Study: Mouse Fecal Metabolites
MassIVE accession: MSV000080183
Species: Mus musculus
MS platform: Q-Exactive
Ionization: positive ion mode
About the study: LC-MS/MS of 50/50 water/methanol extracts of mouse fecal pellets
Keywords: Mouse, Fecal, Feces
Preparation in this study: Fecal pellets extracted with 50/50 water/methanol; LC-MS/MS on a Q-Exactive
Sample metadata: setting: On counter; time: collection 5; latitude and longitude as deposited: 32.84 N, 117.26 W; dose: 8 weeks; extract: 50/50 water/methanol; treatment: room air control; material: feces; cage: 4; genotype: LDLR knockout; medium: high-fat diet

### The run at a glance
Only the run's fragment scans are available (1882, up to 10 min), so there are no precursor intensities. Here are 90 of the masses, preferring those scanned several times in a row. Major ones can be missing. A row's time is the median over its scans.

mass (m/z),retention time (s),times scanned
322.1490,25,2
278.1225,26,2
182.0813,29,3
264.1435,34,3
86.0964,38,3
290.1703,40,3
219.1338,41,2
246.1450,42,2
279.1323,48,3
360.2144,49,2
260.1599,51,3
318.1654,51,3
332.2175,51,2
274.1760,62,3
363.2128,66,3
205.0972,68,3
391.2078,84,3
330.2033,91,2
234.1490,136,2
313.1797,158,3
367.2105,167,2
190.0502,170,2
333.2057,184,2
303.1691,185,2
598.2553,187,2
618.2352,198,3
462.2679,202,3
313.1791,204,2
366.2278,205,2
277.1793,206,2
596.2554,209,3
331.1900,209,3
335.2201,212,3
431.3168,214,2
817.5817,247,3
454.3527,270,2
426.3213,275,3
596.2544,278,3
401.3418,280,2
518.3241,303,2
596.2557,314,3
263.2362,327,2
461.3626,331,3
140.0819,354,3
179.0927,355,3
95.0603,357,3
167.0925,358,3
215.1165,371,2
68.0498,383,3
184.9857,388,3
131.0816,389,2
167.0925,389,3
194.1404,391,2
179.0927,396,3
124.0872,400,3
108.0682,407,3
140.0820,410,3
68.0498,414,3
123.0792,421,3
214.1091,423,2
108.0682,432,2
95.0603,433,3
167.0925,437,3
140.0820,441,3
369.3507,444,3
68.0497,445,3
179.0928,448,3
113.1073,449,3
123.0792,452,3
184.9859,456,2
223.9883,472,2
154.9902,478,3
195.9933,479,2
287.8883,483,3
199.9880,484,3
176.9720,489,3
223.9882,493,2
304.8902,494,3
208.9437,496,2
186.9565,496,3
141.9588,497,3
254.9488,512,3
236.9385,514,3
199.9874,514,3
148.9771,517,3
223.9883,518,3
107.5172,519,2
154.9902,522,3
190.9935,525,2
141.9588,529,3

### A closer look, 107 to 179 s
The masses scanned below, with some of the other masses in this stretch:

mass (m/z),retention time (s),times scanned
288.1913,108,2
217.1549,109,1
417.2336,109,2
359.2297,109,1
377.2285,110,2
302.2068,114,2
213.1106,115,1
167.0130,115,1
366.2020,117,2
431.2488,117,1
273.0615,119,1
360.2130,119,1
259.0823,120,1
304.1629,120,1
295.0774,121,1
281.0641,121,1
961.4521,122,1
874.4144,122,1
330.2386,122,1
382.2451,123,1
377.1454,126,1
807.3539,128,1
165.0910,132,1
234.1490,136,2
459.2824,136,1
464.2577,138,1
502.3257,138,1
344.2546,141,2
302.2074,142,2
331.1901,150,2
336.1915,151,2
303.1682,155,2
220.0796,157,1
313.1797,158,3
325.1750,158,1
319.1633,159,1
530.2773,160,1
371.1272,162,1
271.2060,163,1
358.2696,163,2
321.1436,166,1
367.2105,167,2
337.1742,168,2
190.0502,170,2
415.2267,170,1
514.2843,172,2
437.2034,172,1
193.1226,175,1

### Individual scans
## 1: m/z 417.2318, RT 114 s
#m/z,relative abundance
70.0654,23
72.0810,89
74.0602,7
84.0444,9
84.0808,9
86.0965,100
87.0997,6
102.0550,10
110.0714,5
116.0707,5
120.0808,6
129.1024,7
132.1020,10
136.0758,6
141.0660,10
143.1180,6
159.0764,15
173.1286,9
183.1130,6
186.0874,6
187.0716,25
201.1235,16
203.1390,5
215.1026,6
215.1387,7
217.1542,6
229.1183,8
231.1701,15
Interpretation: Likely formula C18H32N4O7 ([M+H]+, ion C18H33N4O7+). A better scan would help confirm this. Confidence 0.90.
Peak formulas, by exact mass:
70.0654 C4H8N+
72.0810 C4H10N+
74.0602 C3H8NO+
84.0444 C4H6NO+
84.0808 C5H10N+
86.0965 C5H12N+
102.0550 C4H8NO2+
110.0714 C5H8N3+
116.0707 C5H10NO2+
120.0808 C8H10N+
129.1024 C6H13N2O+
132.1020 C6H14NO2+
136.0758 C8H10NO+
141.0660 C6H9N2O2+
143.1180 C7H15N2O+
159.0764 C6H11N2O3+
173.1286 C8H17N2O2+
183.1130 C9H15N2O2+
186.0874 C7H12N3O3+
187.0716 C7H11N2O4+
201.1235 C9H17N2O3+
203.1390 C9H19N2O3+
215.1026 C9H15N2O4+
215.1387 C10H19N2O3+
217.1542 C10H21N2O3+
229.1183 C10H17N2O4+ (C8H16N2O3 lost)
231.1701 C11H23N2O3+ (C7H10N2O4 lost)

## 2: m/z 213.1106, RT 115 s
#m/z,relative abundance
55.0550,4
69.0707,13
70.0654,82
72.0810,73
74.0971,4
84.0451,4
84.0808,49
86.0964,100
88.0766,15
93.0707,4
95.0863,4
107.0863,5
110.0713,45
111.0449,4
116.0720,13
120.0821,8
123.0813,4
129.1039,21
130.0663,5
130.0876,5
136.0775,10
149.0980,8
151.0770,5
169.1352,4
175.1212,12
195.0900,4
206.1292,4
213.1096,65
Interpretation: Fragments with one fitting formula: 120.0821 C8H10N+, 88.0766 C4H10NO+, 84.0808 C5H10N+, 72.0810 C4H10N+, 70.0654 C4H8N+, 69.0707 C5H9+. Formula: undetermined. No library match.

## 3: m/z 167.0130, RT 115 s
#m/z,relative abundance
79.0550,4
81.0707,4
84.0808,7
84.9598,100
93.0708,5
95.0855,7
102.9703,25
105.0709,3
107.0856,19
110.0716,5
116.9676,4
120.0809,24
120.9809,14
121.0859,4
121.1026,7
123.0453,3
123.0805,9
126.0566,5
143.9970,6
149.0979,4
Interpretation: Probably not a sample metabolite as such: calcium adduct ion, CaC5H7N2O2+. Confidence 0.54.

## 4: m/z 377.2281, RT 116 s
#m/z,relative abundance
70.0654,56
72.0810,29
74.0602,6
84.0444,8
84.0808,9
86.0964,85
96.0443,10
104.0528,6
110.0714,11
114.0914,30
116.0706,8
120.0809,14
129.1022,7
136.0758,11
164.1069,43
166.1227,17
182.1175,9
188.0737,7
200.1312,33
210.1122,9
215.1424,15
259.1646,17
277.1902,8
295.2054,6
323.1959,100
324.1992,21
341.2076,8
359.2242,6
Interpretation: Likely formula C17H32N2O7 ([M+H]+, ion C17H33N2O7+). Confidence 0.87.
Peak formulas, by exact mass:
70.0654 C4H8N+
72.0810 C4H10N+
74.0602 C3H8NO+
84.0444 C4H6NO+
84.0808 C5H10N+
86.0964 C5H12N+
96.0443 C5H6NO+
114.0914 C6H12NO+
116.0706 C5H10NO2+
120.0809 C8H10N+
129.1022 C6H13N2O+
136.0758 C8H10NO+
164.1069 C10H14NO+
166.1227 C10H16NO+
182.1175 C10H16NO2+ (C7H17NO5 lost)
215.1424 C15H19O+
259.1646 C12H23N2O4+ (C5H10O3 lost)
277.1902 C16H25N2O2+
323.1959 C17H27N2O4+ (3 H2O lost)
341.2076 C17H29N2O5+ (2 H2O lost)

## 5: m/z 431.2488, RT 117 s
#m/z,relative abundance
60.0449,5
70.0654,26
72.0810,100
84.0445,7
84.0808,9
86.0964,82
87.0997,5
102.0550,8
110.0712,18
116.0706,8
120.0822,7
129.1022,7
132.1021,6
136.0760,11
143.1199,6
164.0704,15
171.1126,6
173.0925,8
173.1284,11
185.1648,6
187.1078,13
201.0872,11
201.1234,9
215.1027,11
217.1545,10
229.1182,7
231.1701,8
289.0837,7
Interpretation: [M+H]+ of C19H34N4O7; a weak lead is CCC(C)C(N)C(=O)NC(C)C(=O)NC(C(=O)NC(CCC(=O)O)C(=O)O)C(C)C or something close to it. Confidence 0.51.
Peak formulas, by exact mass:
60.0449 C2H6NO+
70.0654 C4H8N+
72.0810 C4H10N+
84.0445 C4H6NO+
84.0808 C5H10N+
86.0964 C5H12N+
102.0550 C4H8NO2+
110.0712 C5H8N3+
116.0706 C5H10NO2+
129.1022 C6H13N2O+
132.1021 C6H14NO2+
136.0760 C8H10NO+
164.0704 C9H10NO2+
171.1126 C8H15N2O2+
173.0925 C7H13N2O3+
173.1284 C8H17N2O2+
185.1648 C10H21N2O+
187.1078 C8H15N2O3+
201.0872 C8H13N2O4+
201.1234 C9H17N2O3+
215.1027 C9H15N2O4+
217.1545 C10H21N2O3+
229.1182 C10H17N2O4+
231.1701 C11H23N2O3+

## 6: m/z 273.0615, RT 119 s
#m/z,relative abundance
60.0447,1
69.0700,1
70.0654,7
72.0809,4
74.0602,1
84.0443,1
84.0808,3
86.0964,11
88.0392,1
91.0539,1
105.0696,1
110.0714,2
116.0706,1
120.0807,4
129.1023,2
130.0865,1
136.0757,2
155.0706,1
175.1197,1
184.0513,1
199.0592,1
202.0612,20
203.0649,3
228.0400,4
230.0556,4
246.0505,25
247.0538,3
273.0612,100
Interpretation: Likely formula C12H8N4O4 ([M+H]+, ion C12H9N4O4+). Confidence 0.85. Class: Pteridines and derivatives.
Peak formulas, by exact mass:
202.0612 C10H8N3O2+ (C2HNO2 lost)
228.0400 C11H6N3O3+ (CH3NO lost)
230.0556 C11H8N3O3+ (HNCO lost)
246.0505 C11H8N3O4+ (HCN lost)
273.0612 C12H9N4O4+ (precursor)
Chance of each structure for C12H8N4O4 [M+H]+:
5-methyl-[1,3]benzodioxolo[5,6-g]pteridine-7,9-dione, Cn1c2nc(=O)[nH]c(=O)c-2nc2cc3c(cc21)OCO3 0.10
7-methyl-2,4-dioxo-1H-benzo[g]pteridine-8-carboxylic acid, Cc1cc2nc3c(=O)[nH]c(=O)[nH]c3nc2cc1C(=O)O 0.08
8-methyl-2,4-dioxo-1H-benzo[g]pteridine-7-carboxylic acid, Cc1cc2nc3[nH]c(=O)[nH]c(=O)c3nc2cc1C(=O)O 0.07
none of these 0.75

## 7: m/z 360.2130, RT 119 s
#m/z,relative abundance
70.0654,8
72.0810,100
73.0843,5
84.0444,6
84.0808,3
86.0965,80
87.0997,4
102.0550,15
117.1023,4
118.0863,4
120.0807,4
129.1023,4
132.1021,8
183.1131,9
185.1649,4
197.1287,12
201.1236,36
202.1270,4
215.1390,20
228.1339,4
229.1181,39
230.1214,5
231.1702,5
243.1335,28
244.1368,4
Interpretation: Likely formula C16H29N3O6 ([M+H]+, ion C16H30N3O6+). Confidence 1.00.
Peak formulas, by exact mass:
70.0654 C4H8N+
72.0810 C4H10N+
84.0444 C4H6NO+
86.0965 C5H12N+
102.0550 C4H8NO2+
118.0863 C5H12NO2+
132.1021 C6H14NO2+
183.1131 C9H15N2O2+ (C7H15NO4 lost)
185.1649 C10H21N2O+ (C6H9NO5 lost)
197.1287 C10H17N2O2+ (C6H13NO4 lost)
201.1236 C9H17N2O3+ (C7H13NO3 lost)
215.1390 C10H19N2O3+ (C6H11NO3 lost)
229.1181 C10H17N2O4+ (C6H13NO2 lost)
231.1702 C11H23N2O3+ (C5H7NO3 lost)
243.1335 C11H19N2O4+ (C5H11NO2 lost)
Chance of each structure for C16H29N3O6 [M+H]+:
Val-Glu-Ile, CCC(C)C(NC(=O)C(CCC(=O)O)NC(=O)C(N)C(C)C)C(=O)O 0.07
Glu-Val-Ile, CCC(C)C(NC(=O)C(NC(=O)C(N)CCC(=O)O)C(C)C)C(=O)O 0.03
none of these 0.90

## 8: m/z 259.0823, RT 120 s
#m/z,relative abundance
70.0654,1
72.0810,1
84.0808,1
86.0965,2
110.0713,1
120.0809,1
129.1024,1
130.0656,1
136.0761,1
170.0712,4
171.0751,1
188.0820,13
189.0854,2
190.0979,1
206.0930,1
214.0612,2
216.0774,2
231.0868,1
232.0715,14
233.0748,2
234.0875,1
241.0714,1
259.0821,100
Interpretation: Likely formula C12H10N4O3 ([M+H]+, ion C12H11N4O3+). Confidence 0.85. Class: Pteridines and derivatives.
Peak formulas, by exact mass:
130.0656 C9H8N+ (C3H3N3O3 lost)
170.0712 C10H8N3+ (C2H3NO3 lost)
188.0820 C10H10N3O+ (C2HNO2 lost)
214.0612 C11H8N3O2+ (CH3NO lost)
216.0774 C11H10N3O2+ (HNCO lost)
231.0868 C11H11N4O2+ (CO lost)
232.0715 C11H10N3O3+ (HCN lost)
241.0714 C12H9N4O2+ (H2O lost)
259.0821 C12H11N4O3+ (precursor)
Chance of each structure for C12H10N4O3 [M+H]+:
11-hydroxylumichrome, Cc1cc2nc3[nH]c(=O)[nH]c(=O)c3nc2cc1CO 0.17
8-methoxy-7-methyl-1H-benzo[g]pteridine-2,4-dione, COc1cc2nc3[nH]c(=O)[nH]c(=O)c3nc2cc1C 0.04
8-(hydroxymethyl)-7-methyl-1H-benzo[g]pteridine-2,4-dione, Cc1cc2nc3c(=O)[nH]c(=O)nc-3[nH]c2cc1CO (in silico) 0.03
none of these 0.76

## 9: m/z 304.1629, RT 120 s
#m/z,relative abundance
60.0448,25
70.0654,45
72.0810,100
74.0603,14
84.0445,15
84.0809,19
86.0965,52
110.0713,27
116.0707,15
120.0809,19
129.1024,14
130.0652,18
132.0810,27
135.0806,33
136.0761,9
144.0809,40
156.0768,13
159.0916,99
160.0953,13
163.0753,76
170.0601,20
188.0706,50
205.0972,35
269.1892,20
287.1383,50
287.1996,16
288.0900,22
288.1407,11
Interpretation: [M+H]+ of C16H21N3O3; a weak lead is tryptophylvaline, CC(C)C(NC(=O)C(N)Cc1c[nH]c2ccccc12)C(=O)O or something close to it. A better scan would help confirm this. Confidence 0.54.
Peak formulas, by exact mass:
60.0448 C2H6NO+
70.0654 C4H8N+
72.0810 C4H10N+
74.0603 C3H8NO+
84.0445 C4H6NO+
84.0809 C5H10N+
86.0965 C5H12N+
110.0713 C5H8N3+ (C11H14O3 lost)
116.0707 C5H10NO2+ (C11H12N2O lost)
120.0809 C8H10N+ (C8H12N2O3 lost)
129.1024 C6H13N2O+ (C10H9NO2 lost)
130.0652 C9H8N+ (C7H14N2O3 lost)
132.0810 C9H10N+ (C7H12N2O3 lost)
135.0806 C9H11O+ (C7H11N3O2 lost)
136.0761 C8H10NO+ (C8H12N2O2 lost)
144.0809 C10H10N+ (C6H12N2O3 lost)
156.0768 C6H10N3O2+ (C10H12O lost)
159.0916 C10H11N2+ (C6H11NO3 lost)
163.0753 C10H11O2+ (C6H11N3O lost)
170.0601 C11H8NO+ (C5H14N2O2 lost)
188.0706 C11H10NO2+ (C5H12N2O lost)
205.0972 C11H13N2O2+ (C5H9NO lost)
287.1383 C16H19N2O3+ (NH3 lost)

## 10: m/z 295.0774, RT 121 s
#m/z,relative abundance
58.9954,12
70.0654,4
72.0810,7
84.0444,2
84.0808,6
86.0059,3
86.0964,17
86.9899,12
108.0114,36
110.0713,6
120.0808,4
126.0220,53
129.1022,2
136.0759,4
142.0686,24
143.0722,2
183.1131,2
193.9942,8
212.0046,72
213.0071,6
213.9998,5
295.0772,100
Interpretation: Likely formula C10H18N2O4S2 ([M+H]+, ion C10H19N2O4S2+). Confidence 0.81. Class: Carboxylic acids and derivatives.
Peak formulas, by exact mass:
58.9954 C2H3S+
70.0654 C4H8N+
72.0810 C4H10N+
84.0808 C5H10N+
86.0059 C3H4NS+
86.0964 C5H12N+
86.9899 C3H3OS+
108.0114 C2H6NO2S+ (C8H13NO2S lost)
120.0808 C8H10N+
126.0220 C2H8NO3S+ (C8H11NOS lost)
136.0759 C8H10NO+
142.0686 C7H12NS+ (C3H7NO4S lost)
193.9942 C5H8NO3S2+ (C5H11NO lost)
212.0046 C5H10NO4S2+ (C5H9N lost)
213.9998 C8H8NO2S2+
295.0772 C10H19N2O4S2+ (precursor)
Chance of each structure for C10H18N2O4S2 [M+H]+:
CCC(C)C1=NC(C(=O)NCCS(=O)(=O)O)CS1 0.48
none of these 0.52

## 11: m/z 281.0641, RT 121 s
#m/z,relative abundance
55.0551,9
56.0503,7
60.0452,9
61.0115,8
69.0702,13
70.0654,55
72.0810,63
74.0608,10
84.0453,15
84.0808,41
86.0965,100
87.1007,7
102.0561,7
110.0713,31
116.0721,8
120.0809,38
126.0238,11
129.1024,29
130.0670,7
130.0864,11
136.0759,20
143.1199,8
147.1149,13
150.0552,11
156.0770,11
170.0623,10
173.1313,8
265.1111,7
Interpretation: Appears at about the same time as scan 8, and the two masses fit one molecule, C12H10N4O3, as [M+H]+ there and [M+Na]+ here. The ion is then C12H10N4NaO3+.

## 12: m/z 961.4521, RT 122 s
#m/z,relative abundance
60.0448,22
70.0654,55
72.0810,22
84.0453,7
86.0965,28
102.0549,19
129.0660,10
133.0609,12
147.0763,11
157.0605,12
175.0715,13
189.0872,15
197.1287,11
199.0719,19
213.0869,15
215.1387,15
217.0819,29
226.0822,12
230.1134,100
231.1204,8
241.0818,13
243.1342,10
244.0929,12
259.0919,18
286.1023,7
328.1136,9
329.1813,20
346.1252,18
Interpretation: [M+H]+ of C39H64N10O18; a weak lead is CCC(C)C(NC(=O)C(CCC(=O)O)NC(=O)C(CCC(=O)O)NC(=O)C(CO)NC(=O)C(CO)NC(=O)C(N)CO)C(=O)NC(C(=O)N1CCCC1C(=O)NC(CC(N)=O)C(=O)O)C(C)C or something close to it. Confidence 0.52. Class: Carboxylic acids and derivatives.
Peak formulas, by exact mass:
60.0448 C2H6NO+
70.0654 C4H8N+
72.0810 C4H10N+
84.0453 C4H6NO+
86.0965 C5H12N+
102.0549 C4H8NO2+
129.0660 C5H9N2O2+
133.0609 C4H9N2O3+
147.0763 C5H11N2O3+
157.0605 C6H9N2O3+
197.1287 C10H17N2O2+
215.1387 C10H19N2O3+
231.1204 C7H15N6O3+
Chance of each structure for C39H64N10O18 [M+H]+:
CCC(C)C(NC(=O)C(CCC(=O)O)NC(=O)C(CCC(=O)O)NC(=O)C(CO)NC(=O)C(CO)NC(=O)C(N)CO)C(=O)NC(C(=O)N1CCCC1C(=O)NC(CC(N)=O)C(=O)O)C(C)C 0.12
CC(C)CC(NC(=O)C(CCC(=O)O)NC(=O)C(CCC(=O)O)NC(=O)C(CO)NC(=O)C(CO)NC(=O)C(N)CO)C(=O)NC(C(=O)N1CCCC1C(=O)NC(CC(N)=O)C(=O)O)C(C)C (in silico) 0.03
none of these 0.85

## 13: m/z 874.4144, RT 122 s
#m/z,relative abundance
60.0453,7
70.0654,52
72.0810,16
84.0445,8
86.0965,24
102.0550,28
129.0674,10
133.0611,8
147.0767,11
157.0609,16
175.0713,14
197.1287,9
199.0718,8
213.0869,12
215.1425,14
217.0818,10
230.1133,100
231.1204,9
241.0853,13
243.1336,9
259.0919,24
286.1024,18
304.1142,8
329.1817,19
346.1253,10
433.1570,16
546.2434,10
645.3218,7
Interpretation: Likely formula C36H59N9O16 ([M+H]+, ion C36H60N9O16+). Confidence 0.89. Class: Carboxylic acids and derivatives.
Peak formulas, by exact mass:
60.0453 C2H6NO+
70.0654 C4H8N+
72.0810 C4H10N+
84.0445 C4H6NO+
86.0965 C5H12N+
102.0550 C4H8NO2+
133.0611 C4H9N2O3+
147.0767 C5H11N2O3+
157.0609 C6H9N2O3+
175.0713 C6H11N2O4+
197.1287 C10H17N2O2+
215.1425 C15H19O+
231.1204 C7H15N6O3+

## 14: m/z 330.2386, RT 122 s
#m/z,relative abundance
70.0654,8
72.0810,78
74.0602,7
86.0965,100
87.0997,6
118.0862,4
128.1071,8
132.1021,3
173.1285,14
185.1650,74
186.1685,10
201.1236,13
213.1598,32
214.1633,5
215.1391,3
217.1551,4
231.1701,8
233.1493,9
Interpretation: Likely formula C16H31N3O4 ([M+H]+, ion C16H32N3O4+). Confidence 0.98.
Peak formulas, by exact mass:
70.0654 C4H8N+
72.0810 C4H10N+
74.0602 C3H8NO+
86.0965 C5H12N+
128.1071 C7H14NO+
173.1285 C8H17N2O2+ (C8H15NO2 lost)
185.1650 C10H21N2O+ (C6H11NO3 lost)
201.1236 C9H17N2O3+ (C7H15NO lost)
213.1598 C11H21N2O2+ (C5H11NO2 lost)
217.1551 C10H21N2O3+ (C6H11NO lost)
231.1701 C11H23N2O3+ (C5H9NO lost)
233.1493 C10H21N2O4+ (C6H11N lost)
Chance of each structure for C16H31N3O4 [M+H]+:
Leu-Val-Val, CC(C)CC(N)C(=O)NC(C(=O)NC(C(=O)O)C(C)C)C(C)C 0.11
Ile-Val-Val, CCC(C)C(N)C(=O)NC(C(=O)NC(C(=O)O)C(C)C)C(C)C 0.05
Val-Ile-Val, CCC(C)C(NC(=O)C(N)C(C)C)C(=O)NC(C(=O)O)C(C)C 0.05
Val-Leu-Val, CC(C)CC(NC(=O)C(N)C(C)C)C(=O)NC(C(=O)O)C(C)C 0.03
none of these 0.76

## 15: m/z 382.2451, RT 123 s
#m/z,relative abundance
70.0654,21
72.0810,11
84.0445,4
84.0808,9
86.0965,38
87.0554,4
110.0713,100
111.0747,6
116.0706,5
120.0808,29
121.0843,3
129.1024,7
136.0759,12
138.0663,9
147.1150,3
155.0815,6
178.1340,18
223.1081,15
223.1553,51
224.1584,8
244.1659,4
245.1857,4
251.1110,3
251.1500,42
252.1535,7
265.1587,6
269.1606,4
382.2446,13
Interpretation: [M+H]+ of C18H31N5O4; a weak lead is CCC(C)C(NC(=O)C(Cc1cnc[nH]1)NC(=O)C(N)CC(C)C)C(=O)O or something close to it. Confidence 0.52. Class: Polypeptides.
Peak formulas, by exact mass:
70.0654 C4H8N+
72.0810 C4H10N+
84.0808 C5H10N+
86.0965 C5H12N+
110.0713 C5H8N3+
116.0706 C5H10NO2+
120.0808 C8H10N+
129.1024 C6H13N2O+
136.0759 C8H10NO+
138.0663 C6H8N3O+
155.0815 C7H11N2O2+
178.1340 C10H16N3+
223.1081 C11H15N2O3+ (C7H17N3O lost)
223.1553 C11H19N4O+ (C7H13NO3 lost)
251.1500 C12H19N4O2+ (C6H13NO2 lost)
382.2446 C18H32N5O4+ (precursor)

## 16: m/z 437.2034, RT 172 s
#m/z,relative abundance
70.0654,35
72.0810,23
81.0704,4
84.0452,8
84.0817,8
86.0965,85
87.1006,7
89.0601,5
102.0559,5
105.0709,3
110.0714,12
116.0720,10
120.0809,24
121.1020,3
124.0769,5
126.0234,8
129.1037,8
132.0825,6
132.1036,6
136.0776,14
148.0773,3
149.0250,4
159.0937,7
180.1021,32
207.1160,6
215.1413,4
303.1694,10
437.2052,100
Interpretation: Likely formula C23H30N2O5 ([M+Na]+, ion C23H30N2NaO5+). Confidence 0.85. Class: Phenols. Another ion of the same compound would help confirm this.
Peak formulas, by exact mass:
70.0654 C4H8N+
72.0810 C4H10N+
81.0704 C6H9+
84.0452 C4H6NO+
84.0817 C5H10N+
86.0965 C5H12N+
102.0559 C4H8NO2+
120.0809 C8H10N+
124.0769 C7H10NO+
180.1021 C10H14NO2+
215.1413 C13H20NaO+
437.2052 C23H30N2NaO5+ (precursor)

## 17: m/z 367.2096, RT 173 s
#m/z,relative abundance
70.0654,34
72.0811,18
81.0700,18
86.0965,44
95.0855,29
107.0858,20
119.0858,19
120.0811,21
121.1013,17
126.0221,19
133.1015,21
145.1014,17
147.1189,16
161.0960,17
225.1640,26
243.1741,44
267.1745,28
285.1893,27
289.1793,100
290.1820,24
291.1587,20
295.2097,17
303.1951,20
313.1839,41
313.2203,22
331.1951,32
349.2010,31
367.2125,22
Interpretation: Mass differences fit H2O to 349.2010, CH2O2 + H2O to 303.1951. Fragments with one fitting formula: 145.1014 C11H13+, 133.1015 C10H13+, 121.1013 C9H13+, 120.0811 C8H10N+, 119.0858 C9H11+, 107.0858 C8H11+, 95.0855 C7H11+, 86.0965 C5H12N+, 81.0700 C6H9+, 72.0811 C4H10N+, 70.0654 C4H8N+. Formula: undetermined. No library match.

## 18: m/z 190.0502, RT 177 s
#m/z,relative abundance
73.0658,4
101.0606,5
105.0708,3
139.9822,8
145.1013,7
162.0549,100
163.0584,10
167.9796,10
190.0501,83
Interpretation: Likely formula C10H7NO3 ([M+H]+, ion C10H8NO3+). A better scan would help confirm this. Confidence 0.89.
Peak formulas, by exact mass:
162.0549 C9H8NO2+ (CO lost)
190.0501 C10H8NO3+ (precursor)
Chance of each structure for C10H7NO3 [M+H]+:
Kynurenic acid, O=C(O)c1cc(=O)c2ccccc2[nH]1 0.44
8-hydroxy-2-quinolinecarboxylic acid, O=C(O)c1ccc2cccc(O)c2n1 0.10
7-hydroxyquinoline-2-carboxylic acid, O=C(O)c1ccc2ccc(O)cc2n1 0.03
none of these 0.43

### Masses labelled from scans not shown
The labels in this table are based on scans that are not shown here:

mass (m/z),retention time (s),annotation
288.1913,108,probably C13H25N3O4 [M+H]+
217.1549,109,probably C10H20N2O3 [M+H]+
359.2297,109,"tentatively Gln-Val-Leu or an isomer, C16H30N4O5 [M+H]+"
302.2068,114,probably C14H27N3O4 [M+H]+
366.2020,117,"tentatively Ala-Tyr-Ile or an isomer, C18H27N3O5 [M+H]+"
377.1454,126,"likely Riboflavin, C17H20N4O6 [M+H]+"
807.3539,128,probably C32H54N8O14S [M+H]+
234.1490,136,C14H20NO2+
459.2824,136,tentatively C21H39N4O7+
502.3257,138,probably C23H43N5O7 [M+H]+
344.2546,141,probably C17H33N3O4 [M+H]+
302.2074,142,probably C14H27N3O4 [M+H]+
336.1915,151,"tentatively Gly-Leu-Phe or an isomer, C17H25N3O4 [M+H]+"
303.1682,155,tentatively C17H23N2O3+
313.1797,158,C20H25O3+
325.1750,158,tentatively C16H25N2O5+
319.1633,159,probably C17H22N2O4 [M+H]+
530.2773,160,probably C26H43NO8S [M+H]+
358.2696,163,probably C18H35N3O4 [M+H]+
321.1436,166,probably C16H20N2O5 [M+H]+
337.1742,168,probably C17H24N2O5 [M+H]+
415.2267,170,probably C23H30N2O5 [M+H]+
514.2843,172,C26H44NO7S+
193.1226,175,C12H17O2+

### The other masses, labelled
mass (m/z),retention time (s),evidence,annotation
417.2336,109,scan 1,probably C18H32N4O7 [M+H]+
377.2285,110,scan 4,probably C17H32N2O7 [M+H]+
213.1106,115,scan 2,unknown
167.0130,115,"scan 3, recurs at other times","probably a calcium adduct ion (perhaps background, or a peak's tail)"
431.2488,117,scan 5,"tentatively CCC(C)C(N)C(=O)NC(C)C(=O)NC(C(=O)NC(CCC(=O)O)C(=O)O)C(C)C or an isomer, C19H34N4O7 [M+H]+"
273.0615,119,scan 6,probably C12H8N4O4 [M+H]+
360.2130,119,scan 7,probably C16H29N3O6 [M+H]+
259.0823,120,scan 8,probably C12H10N4O3 [M+H]+
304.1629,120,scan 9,"tentatively tryptophylvaline or an isomer, C16H21N3O3 [M+H]+"
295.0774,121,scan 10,probably C10H18N2O4S2 [M+H]+
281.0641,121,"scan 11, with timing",probably [M+Na]+ of the molecule that gives 259.0823 (C12H10N4O3)
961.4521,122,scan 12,"tentatively CCC(C)C(NC(=O)C(CCC(=O)O)NC(=O)C(CCC(=O)O)NC(=O)C(CO)NC(=O)C(CO)NC(=O)C(N)CO)C(=O)NC(C(=O)N1CCCC1C(=O)NC(CC(N)=O)C(=O)O)C(C)C or an isomer, C39H64N10O18 [M+H]+"
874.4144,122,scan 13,probably C36H59N9O16 [M+H]+
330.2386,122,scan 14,probably C16H31N3O4 [M+H]+
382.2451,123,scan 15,"tentatively CCC(C)C(NC(=O)C(Cc1cnc[nH]1)NC(=O)C(N)CC(C)C)C(=O)O or an isomer, C18H31N5O4 [M+H]+"
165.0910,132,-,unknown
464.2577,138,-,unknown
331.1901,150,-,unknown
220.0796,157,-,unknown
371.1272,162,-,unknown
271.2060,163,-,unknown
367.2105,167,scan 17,unknown
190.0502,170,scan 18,probably C10H7NO3 [M+H]+
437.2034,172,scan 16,probably C23H30N2O5 [M+Na]+

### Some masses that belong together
- At 120 s, 2 masses probably come from one molecule, C12H10N4O3: 259.0823 [M+H]+ and 281.0641 [M+Na]+.